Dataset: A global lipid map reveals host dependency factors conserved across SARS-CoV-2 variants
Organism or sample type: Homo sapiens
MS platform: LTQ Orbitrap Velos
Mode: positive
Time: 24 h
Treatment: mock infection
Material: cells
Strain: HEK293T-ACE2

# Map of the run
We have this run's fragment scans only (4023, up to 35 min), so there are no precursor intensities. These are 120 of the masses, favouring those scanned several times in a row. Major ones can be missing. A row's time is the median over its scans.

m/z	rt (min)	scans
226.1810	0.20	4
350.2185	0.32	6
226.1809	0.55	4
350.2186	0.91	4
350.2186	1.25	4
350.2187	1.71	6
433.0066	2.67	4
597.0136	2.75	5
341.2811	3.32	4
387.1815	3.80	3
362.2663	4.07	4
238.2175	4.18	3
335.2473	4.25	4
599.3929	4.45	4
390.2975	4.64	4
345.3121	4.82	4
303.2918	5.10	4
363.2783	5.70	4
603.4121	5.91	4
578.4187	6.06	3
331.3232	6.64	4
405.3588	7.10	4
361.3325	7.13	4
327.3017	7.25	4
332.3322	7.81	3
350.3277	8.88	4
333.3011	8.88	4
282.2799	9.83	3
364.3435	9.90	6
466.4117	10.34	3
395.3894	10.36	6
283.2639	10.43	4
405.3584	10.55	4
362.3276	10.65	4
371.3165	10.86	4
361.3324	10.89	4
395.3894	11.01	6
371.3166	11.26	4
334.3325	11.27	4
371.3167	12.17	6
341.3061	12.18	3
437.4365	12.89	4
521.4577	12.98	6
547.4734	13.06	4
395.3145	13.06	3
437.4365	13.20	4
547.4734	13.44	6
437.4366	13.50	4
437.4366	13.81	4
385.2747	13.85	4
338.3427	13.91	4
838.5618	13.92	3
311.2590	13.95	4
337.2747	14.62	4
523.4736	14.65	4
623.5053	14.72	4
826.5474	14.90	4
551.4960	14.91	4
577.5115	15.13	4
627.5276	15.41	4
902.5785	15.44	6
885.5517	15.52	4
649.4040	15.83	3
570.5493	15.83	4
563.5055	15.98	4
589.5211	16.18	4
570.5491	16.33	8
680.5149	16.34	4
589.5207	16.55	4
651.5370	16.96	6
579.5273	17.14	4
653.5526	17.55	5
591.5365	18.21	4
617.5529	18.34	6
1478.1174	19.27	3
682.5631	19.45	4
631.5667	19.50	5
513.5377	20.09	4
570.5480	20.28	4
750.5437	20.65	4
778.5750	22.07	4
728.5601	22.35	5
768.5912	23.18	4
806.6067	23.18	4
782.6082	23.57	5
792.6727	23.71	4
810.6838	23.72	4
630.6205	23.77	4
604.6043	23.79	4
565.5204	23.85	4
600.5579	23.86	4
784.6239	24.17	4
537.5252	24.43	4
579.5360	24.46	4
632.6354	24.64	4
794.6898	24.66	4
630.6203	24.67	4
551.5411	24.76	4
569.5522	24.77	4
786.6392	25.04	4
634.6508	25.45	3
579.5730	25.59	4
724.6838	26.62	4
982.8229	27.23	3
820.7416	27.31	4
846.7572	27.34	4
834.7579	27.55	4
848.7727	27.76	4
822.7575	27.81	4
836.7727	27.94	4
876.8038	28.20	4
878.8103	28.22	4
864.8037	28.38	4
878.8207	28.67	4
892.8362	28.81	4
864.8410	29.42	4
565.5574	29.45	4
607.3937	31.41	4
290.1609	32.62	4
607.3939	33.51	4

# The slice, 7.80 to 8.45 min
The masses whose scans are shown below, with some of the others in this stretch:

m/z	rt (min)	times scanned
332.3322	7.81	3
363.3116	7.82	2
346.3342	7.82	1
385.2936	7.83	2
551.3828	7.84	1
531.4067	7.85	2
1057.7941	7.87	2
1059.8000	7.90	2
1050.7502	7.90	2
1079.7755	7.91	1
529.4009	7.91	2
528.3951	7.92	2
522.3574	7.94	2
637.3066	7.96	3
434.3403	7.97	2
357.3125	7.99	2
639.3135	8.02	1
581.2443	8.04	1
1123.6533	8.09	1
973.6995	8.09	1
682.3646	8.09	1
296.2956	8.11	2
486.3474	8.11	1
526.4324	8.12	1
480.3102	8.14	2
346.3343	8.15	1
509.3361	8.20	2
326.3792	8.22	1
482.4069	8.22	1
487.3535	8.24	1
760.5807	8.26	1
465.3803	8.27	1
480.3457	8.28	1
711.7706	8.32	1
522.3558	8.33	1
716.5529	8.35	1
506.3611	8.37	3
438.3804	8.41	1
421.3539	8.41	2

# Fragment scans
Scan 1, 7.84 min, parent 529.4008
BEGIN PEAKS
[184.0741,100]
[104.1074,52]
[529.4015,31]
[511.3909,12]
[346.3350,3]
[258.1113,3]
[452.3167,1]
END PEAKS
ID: Losses from the precursor: H2O to 511.3909. Formula candidates: C32H53N2O4+, score 0.77; C25H58N2O7P+, score 0.20. Top candidate: [M+H]+ of C32H52N2O4. If C32H53N2O4+: assigned product ions: 511.3909 C32H51N2O3+, 104.1074 C5H14NO+. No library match.

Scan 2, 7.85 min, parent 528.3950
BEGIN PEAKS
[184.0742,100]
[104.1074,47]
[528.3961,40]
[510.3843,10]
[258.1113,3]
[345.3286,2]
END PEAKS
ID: Losses from the precursor: H2O to 510.3843. Fragments with one fitting formula: 104.1074 C5H14NO+. No confident formula. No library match.

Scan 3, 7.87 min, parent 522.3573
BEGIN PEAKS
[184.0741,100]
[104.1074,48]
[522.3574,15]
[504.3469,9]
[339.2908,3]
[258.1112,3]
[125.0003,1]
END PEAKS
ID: Fragments are those of a lysophosphatidylcholine. Mass fits LPC 18:1, C26H52NO7P, as [M+H]+.
Peak assignments: 522.3574 = precursor; 504.3469 = C26H51NO6P+ (H2O lost); 184.0741 = C5H15NO4P+; 104.1074 = C5H14NO+

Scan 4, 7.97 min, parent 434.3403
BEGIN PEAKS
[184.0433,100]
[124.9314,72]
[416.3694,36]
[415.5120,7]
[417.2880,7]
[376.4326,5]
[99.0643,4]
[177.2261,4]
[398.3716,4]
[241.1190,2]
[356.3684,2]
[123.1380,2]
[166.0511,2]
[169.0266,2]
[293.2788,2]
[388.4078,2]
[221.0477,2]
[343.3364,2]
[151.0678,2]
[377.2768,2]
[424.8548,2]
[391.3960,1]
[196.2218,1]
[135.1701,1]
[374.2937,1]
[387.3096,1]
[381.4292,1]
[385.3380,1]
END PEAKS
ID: Composition C23H49NO4P+; not identified further. A better scan would help confirm this.

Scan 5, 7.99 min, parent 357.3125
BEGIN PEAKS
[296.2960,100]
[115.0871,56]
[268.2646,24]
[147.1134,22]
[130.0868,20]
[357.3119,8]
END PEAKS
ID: C20H41N2O3+; most likely C20H40N2O3 as [M+H]+. No structure assigned. Estimated probability 0.98.
Structure candidates for C20H40N2O3 [M+H]+, most likely first: N6-myristoyl lysine, CCCCCCCCCCCCCC(=O)NCCCCC(N)C(=O)O, p=24%; 2,5-diaminopentanoic acid pentadecanoic acid, CCCCCCCCCCCCCCC(=O)NC(CCCN)C(=O)O, p=13%; Lys-C14:0, CCCCCCCCCCCCCC(=O)NC(CCCCN)C(=O)O, p=13%; something else, p=50%
Peak assignments: 357.3119 = precursor; 296.2960 = C19H38NO+ (CH3NO2 lost); 268.2646 = C17H34NO+ (C3H7NO2 lost); 147.1134 = C6H15N2O2+; 130.0868 = C6H12NO2+; 115.0871 = C5H11N2O+

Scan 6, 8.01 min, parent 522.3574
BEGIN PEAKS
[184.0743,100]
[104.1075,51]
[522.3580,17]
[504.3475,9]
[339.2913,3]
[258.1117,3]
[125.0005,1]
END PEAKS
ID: [M+H]+ of LPC 18:1, C26H52NO7P (rule-based lipid annotation).
Peak assignments: 522.3580 = precursor; 504.3475 = C26H51NO6P+ (H2O lost); 184.0743 = C5H15NO4P+; 104.1075 = C5H14NO+

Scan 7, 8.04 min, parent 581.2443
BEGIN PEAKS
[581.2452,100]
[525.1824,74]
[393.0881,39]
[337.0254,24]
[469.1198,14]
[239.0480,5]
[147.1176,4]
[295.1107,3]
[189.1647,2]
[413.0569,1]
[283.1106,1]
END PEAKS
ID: Losses from the precursor: C4H8 to 525.1824. Fragments with one fitting formula: 147.1176 C11H15+. Formula candidates: C23H42NaO15+, score 0.08. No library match.

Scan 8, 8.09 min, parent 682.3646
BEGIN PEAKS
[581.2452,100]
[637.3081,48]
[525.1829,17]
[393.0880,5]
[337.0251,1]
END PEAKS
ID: Losses from the precursor: C2H7N to 637.3081. Formula candidates: C31H56NO15+, score 0.34. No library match.

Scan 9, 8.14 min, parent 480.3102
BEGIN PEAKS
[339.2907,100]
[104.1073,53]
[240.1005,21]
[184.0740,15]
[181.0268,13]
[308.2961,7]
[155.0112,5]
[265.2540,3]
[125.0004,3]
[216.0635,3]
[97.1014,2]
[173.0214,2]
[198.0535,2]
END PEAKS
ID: Composition C23H47NO7P+; not identified further. Estimated probability 1.00.
Peak assignments: 339.2907 = C21H39O3+ (C2H8NO4P lost); 308.2961 = C20H38NO+ (C3H9O6P lost); 240.1005 = C8H19NO5P+; 184.0740 = C5H15NO4P+; 181.0268 = C5H10O5P+; 155.0112 = C3H8O5P+; 104.1073 = C5H14NO+

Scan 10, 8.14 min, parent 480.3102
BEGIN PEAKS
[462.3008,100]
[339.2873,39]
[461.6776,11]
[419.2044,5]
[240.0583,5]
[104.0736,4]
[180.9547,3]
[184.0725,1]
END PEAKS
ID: Ion formula probably C23H47NO7P+. Estimated probability 0.80.
Peak assignments: 462.3008 = C23H45NO6P+ (H2O lost)

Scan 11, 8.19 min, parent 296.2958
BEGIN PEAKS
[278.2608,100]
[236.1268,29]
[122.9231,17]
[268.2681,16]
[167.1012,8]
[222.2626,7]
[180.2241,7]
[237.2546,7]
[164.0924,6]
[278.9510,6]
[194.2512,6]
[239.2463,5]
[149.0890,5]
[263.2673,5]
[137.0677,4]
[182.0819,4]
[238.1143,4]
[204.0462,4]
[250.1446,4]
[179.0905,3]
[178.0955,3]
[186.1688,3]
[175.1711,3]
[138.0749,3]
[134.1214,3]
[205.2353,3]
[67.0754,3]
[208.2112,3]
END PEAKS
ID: Ion formula probably C19H38NO+. Estimated probability 0.61.

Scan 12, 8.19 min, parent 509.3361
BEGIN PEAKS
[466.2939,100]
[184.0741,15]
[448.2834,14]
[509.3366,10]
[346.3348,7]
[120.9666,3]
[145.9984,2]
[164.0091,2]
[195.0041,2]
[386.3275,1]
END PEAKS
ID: Formula candidates: C24H50N2O7P+, score 0.29. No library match.

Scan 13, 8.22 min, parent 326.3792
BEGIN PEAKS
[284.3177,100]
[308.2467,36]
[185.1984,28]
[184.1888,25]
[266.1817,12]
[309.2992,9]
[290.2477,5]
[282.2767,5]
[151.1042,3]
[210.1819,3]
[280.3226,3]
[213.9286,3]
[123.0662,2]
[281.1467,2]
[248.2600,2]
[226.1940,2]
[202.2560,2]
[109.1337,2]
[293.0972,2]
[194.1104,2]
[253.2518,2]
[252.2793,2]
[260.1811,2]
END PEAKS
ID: Ion formula probably C22H48N+. A better scan would help confirm this.

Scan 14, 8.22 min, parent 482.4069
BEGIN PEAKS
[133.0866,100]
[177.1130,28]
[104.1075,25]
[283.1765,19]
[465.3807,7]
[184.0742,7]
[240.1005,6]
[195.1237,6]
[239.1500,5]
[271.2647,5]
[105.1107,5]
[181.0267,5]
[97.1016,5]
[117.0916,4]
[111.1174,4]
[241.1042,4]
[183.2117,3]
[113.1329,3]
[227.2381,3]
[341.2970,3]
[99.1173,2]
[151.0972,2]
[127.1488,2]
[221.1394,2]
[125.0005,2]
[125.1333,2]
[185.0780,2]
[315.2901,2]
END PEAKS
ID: Ion formula probably C25H56NO7+. A better scan would help confirm this. Estimated probability 0.90.
Peak assignments: 465.3807 = C25H53O7+ (NH3 lost); 283.1765 = C12H27O7+ (C13H29N lost); 239.1500 = C10H23O6+; 195.1237 = C8H19O5+; 117.0916 = C6H13O2+; 97.1016 = C7H13+

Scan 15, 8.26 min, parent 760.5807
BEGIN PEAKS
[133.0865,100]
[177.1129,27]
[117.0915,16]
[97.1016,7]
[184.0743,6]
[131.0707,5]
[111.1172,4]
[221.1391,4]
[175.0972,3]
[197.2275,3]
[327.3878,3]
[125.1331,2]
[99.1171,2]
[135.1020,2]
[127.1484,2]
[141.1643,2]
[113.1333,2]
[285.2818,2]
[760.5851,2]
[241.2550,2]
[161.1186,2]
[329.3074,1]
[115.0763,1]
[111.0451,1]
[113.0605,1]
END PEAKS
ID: Tentatively CCCCCCCCCCCCCCOCCOCCOCCOCCOCCOCCOCCOCCOCCOCCOCCOCCO or a related isomer (C38H78O13, [M+NH4]+). Estimated probability 0.58.
Peak assignments: 760.5851 = precursor; 177.1129 = C8H17O4+; 133.0865 = C6H13O3+; 131.0707 = C6H11O3+; 117.0915 = C6H13O2+; 111.1172 = C8H15+; 97.1016 = C7H13+

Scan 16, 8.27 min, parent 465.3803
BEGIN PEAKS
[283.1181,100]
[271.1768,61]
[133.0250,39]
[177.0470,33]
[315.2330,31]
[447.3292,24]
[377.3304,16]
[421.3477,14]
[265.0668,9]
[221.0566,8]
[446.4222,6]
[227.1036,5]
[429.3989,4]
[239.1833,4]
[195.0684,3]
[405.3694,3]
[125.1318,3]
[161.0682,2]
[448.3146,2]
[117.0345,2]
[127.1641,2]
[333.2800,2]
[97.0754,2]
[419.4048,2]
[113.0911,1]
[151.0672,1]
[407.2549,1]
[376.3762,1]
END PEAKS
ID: Ion formula probably C25H53O7+. A better scan would help confirm this. Much of the strong signal is not assigned to this ion.

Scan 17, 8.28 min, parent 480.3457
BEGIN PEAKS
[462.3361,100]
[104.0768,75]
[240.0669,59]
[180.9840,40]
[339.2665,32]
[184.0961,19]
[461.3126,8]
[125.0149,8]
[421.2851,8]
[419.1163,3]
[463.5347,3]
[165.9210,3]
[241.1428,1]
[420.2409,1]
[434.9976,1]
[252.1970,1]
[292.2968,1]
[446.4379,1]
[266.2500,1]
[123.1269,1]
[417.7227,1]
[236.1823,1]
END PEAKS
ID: Composition C24H51NO6P+; not identified further. A better scan would help confirm this.

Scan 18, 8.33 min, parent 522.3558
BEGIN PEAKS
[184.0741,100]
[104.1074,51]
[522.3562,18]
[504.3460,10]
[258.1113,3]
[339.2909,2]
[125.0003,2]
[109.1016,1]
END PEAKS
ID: [M+H]+ of LPC 18:1, C26H52NO7P (rule-based lipid annotation).
Peak assignments: 522.3562 = precursor; 504.3460 = C26H51NO6P+ (H2O lost); 184.0741 = C5H15NO4P+; 104.1074 = C5H14NO+

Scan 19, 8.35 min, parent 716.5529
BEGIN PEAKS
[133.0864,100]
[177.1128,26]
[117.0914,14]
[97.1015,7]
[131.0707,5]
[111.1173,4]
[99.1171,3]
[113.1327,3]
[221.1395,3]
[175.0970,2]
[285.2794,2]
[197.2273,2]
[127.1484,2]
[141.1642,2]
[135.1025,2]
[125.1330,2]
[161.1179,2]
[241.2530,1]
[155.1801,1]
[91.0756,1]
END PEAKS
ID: Tentatively CCCCCCCCCCCCCCOCCOCCOCCOCCOCCOCCOCCOCCOCCOCCOCCO or a related isomer (C36H74O12, [M+NH4]+). Estimated probability 0.52.
Peak assignments: 177.1128 = C8H17O4+; 133.0864 = C6H13O3+; 131.0707 = C6H11O3+; 117.0914 = C6H13O2+; 111.1173 = C8H15+; 97.1015 = C7H13+

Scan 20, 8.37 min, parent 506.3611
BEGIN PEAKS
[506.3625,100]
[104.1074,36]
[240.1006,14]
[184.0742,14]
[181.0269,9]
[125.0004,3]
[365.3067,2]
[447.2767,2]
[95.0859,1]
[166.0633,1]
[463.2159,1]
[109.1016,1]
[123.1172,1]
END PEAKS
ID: Lipid LPC O-18:2 (C26H52NO6P, [M+H]+); chains and positions are not fixed. Estimated probability 0.92.
Peak assignments: 506.3625 = precursor; 365.3067 = C23H41O3+; 240.1006 = C8H19NO5P+; 184.0742 = C5H15NO4P+; 181.0269 = C5H10O5P+; 125.0004 = C2H6O4P+; 104.1074 = C5H14NO+

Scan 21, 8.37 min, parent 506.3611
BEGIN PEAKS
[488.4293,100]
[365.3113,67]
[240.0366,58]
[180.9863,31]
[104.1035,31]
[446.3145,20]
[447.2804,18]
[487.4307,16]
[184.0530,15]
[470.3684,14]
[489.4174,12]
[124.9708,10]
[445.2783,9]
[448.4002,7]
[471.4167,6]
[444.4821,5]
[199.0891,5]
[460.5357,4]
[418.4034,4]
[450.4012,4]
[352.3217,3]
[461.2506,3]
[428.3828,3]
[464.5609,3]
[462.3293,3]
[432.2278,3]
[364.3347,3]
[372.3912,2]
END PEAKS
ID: Ion formula probably C26H53NO6P+. Much of the strong signal is not assigned to this ion.

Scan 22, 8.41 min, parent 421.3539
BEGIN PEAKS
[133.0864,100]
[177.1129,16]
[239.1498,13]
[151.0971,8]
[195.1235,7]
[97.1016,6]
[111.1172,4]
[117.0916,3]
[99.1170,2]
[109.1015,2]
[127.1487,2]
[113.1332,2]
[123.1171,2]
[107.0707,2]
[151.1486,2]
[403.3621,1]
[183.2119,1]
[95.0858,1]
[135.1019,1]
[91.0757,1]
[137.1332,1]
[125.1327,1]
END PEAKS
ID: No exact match. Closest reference: Laureth-5, CCCCCCCCCCCCOCCOCCOCCOCCOCCO ([M+H]+ 407.3367), shifted by +14.0157 (+CH2). 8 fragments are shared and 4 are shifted. Formula C23H48O6, [M+H]+. The scaffold is a hypothesis.
Peak assignments: 239.1498 = C10H23O6+ (C13H26 lost); 195.1235 = C8H19O5+; 183.2119 = C13H27+; 151.0971 = C6H15O4+; 127.1487 = C9H19+; 125.1327 = C9H17+; 117.0916 = C6H13O2+; 113.1332 = C8H17+; 111.1172 = C8H15+; 99.1170 = C7H15+; 97.1016 = C7H13+

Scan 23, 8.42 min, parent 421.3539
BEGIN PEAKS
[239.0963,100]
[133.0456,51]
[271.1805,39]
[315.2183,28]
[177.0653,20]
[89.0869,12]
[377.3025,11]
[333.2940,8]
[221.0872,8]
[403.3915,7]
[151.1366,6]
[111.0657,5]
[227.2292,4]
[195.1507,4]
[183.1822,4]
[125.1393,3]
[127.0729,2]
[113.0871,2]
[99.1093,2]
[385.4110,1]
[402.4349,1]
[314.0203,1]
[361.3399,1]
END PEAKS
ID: Composition C23H49O6+; not identified further. A better scan would help confirm this. Much of the strong signal is not assigned to this ion.

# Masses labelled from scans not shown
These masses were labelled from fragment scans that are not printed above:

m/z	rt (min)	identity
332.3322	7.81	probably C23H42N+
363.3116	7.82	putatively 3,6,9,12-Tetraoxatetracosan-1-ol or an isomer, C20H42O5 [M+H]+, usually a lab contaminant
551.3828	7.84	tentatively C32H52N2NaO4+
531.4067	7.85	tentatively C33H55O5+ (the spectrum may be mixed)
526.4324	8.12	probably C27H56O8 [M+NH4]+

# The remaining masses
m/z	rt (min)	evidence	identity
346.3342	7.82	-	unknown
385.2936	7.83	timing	probably [M+Na]+ of the molecule that gives 363.3116 (putatively 3,6,9,12-Tetraoxatetracosan-1-ol or an isomer), usually a lab contaminant
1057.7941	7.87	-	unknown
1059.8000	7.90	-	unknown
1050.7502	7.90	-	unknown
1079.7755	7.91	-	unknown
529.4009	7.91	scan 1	unknown
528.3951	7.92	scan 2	unknown
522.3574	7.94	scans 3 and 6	LPC 18:1, C26H52NO7P [M+H]+
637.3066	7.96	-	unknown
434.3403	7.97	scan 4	probably C23H49NO4P+
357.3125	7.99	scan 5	probably C20H40N2O3 [M+H]+
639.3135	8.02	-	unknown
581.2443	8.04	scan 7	unknown
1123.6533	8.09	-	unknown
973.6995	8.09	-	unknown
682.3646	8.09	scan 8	unknown
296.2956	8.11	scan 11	tentatively C19H38NO+
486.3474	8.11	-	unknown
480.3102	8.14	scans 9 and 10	C23H47NO7P+
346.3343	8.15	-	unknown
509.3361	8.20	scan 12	unknown
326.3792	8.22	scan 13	tentatively C22H48N+
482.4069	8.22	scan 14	tentatively C25H56NO7+
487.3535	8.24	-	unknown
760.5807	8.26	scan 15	tentatively CCCCCCCCCCCCCCOCCOCCOCCOCCOCCOCCOCCOCCOCCOCCOCCOCCO or an isomer, C38H78O13 [M+NH4]+, usually a lab contaminant
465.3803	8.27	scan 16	tentatively C25H53O7+ (the spectrum may be mixed)
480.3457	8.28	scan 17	probably C24H51NO6P+
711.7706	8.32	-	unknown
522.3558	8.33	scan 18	LPC 18:1, C26H52NO7P [M+H]+
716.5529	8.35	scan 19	tentatively CCCCCCCCCCCCCCOCCOCCOCCOCCOCCOCCOCCOCCOCCOCCOCCO or an isomer, C36H74O12 [M+NH4]+, usually a lab contaminant
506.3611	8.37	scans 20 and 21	LPC O-18:2, C26H52NO6P [M+H]+
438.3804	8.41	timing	probably [M+NH4]+ of the molecule that gives 421.3539 (C23H48O6)
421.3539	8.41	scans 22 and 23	probably C23H48O6 [M+H]+

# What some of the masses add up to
- At 7.82 min, 2 masses probably come from one molecule, putatively 3,6,9,12-Tetraoxatetracosan-1-ol or an isomer (C20H42O5), usually a lab contaminant: 363.3116 [M+H]+ and 385.2936 [M+Na]+.
- At 8.41 min, 2 masses probably come from one molecule, C23H48O6: 421.3539 [M+H]+ and 438.3804 [M+NH4]+.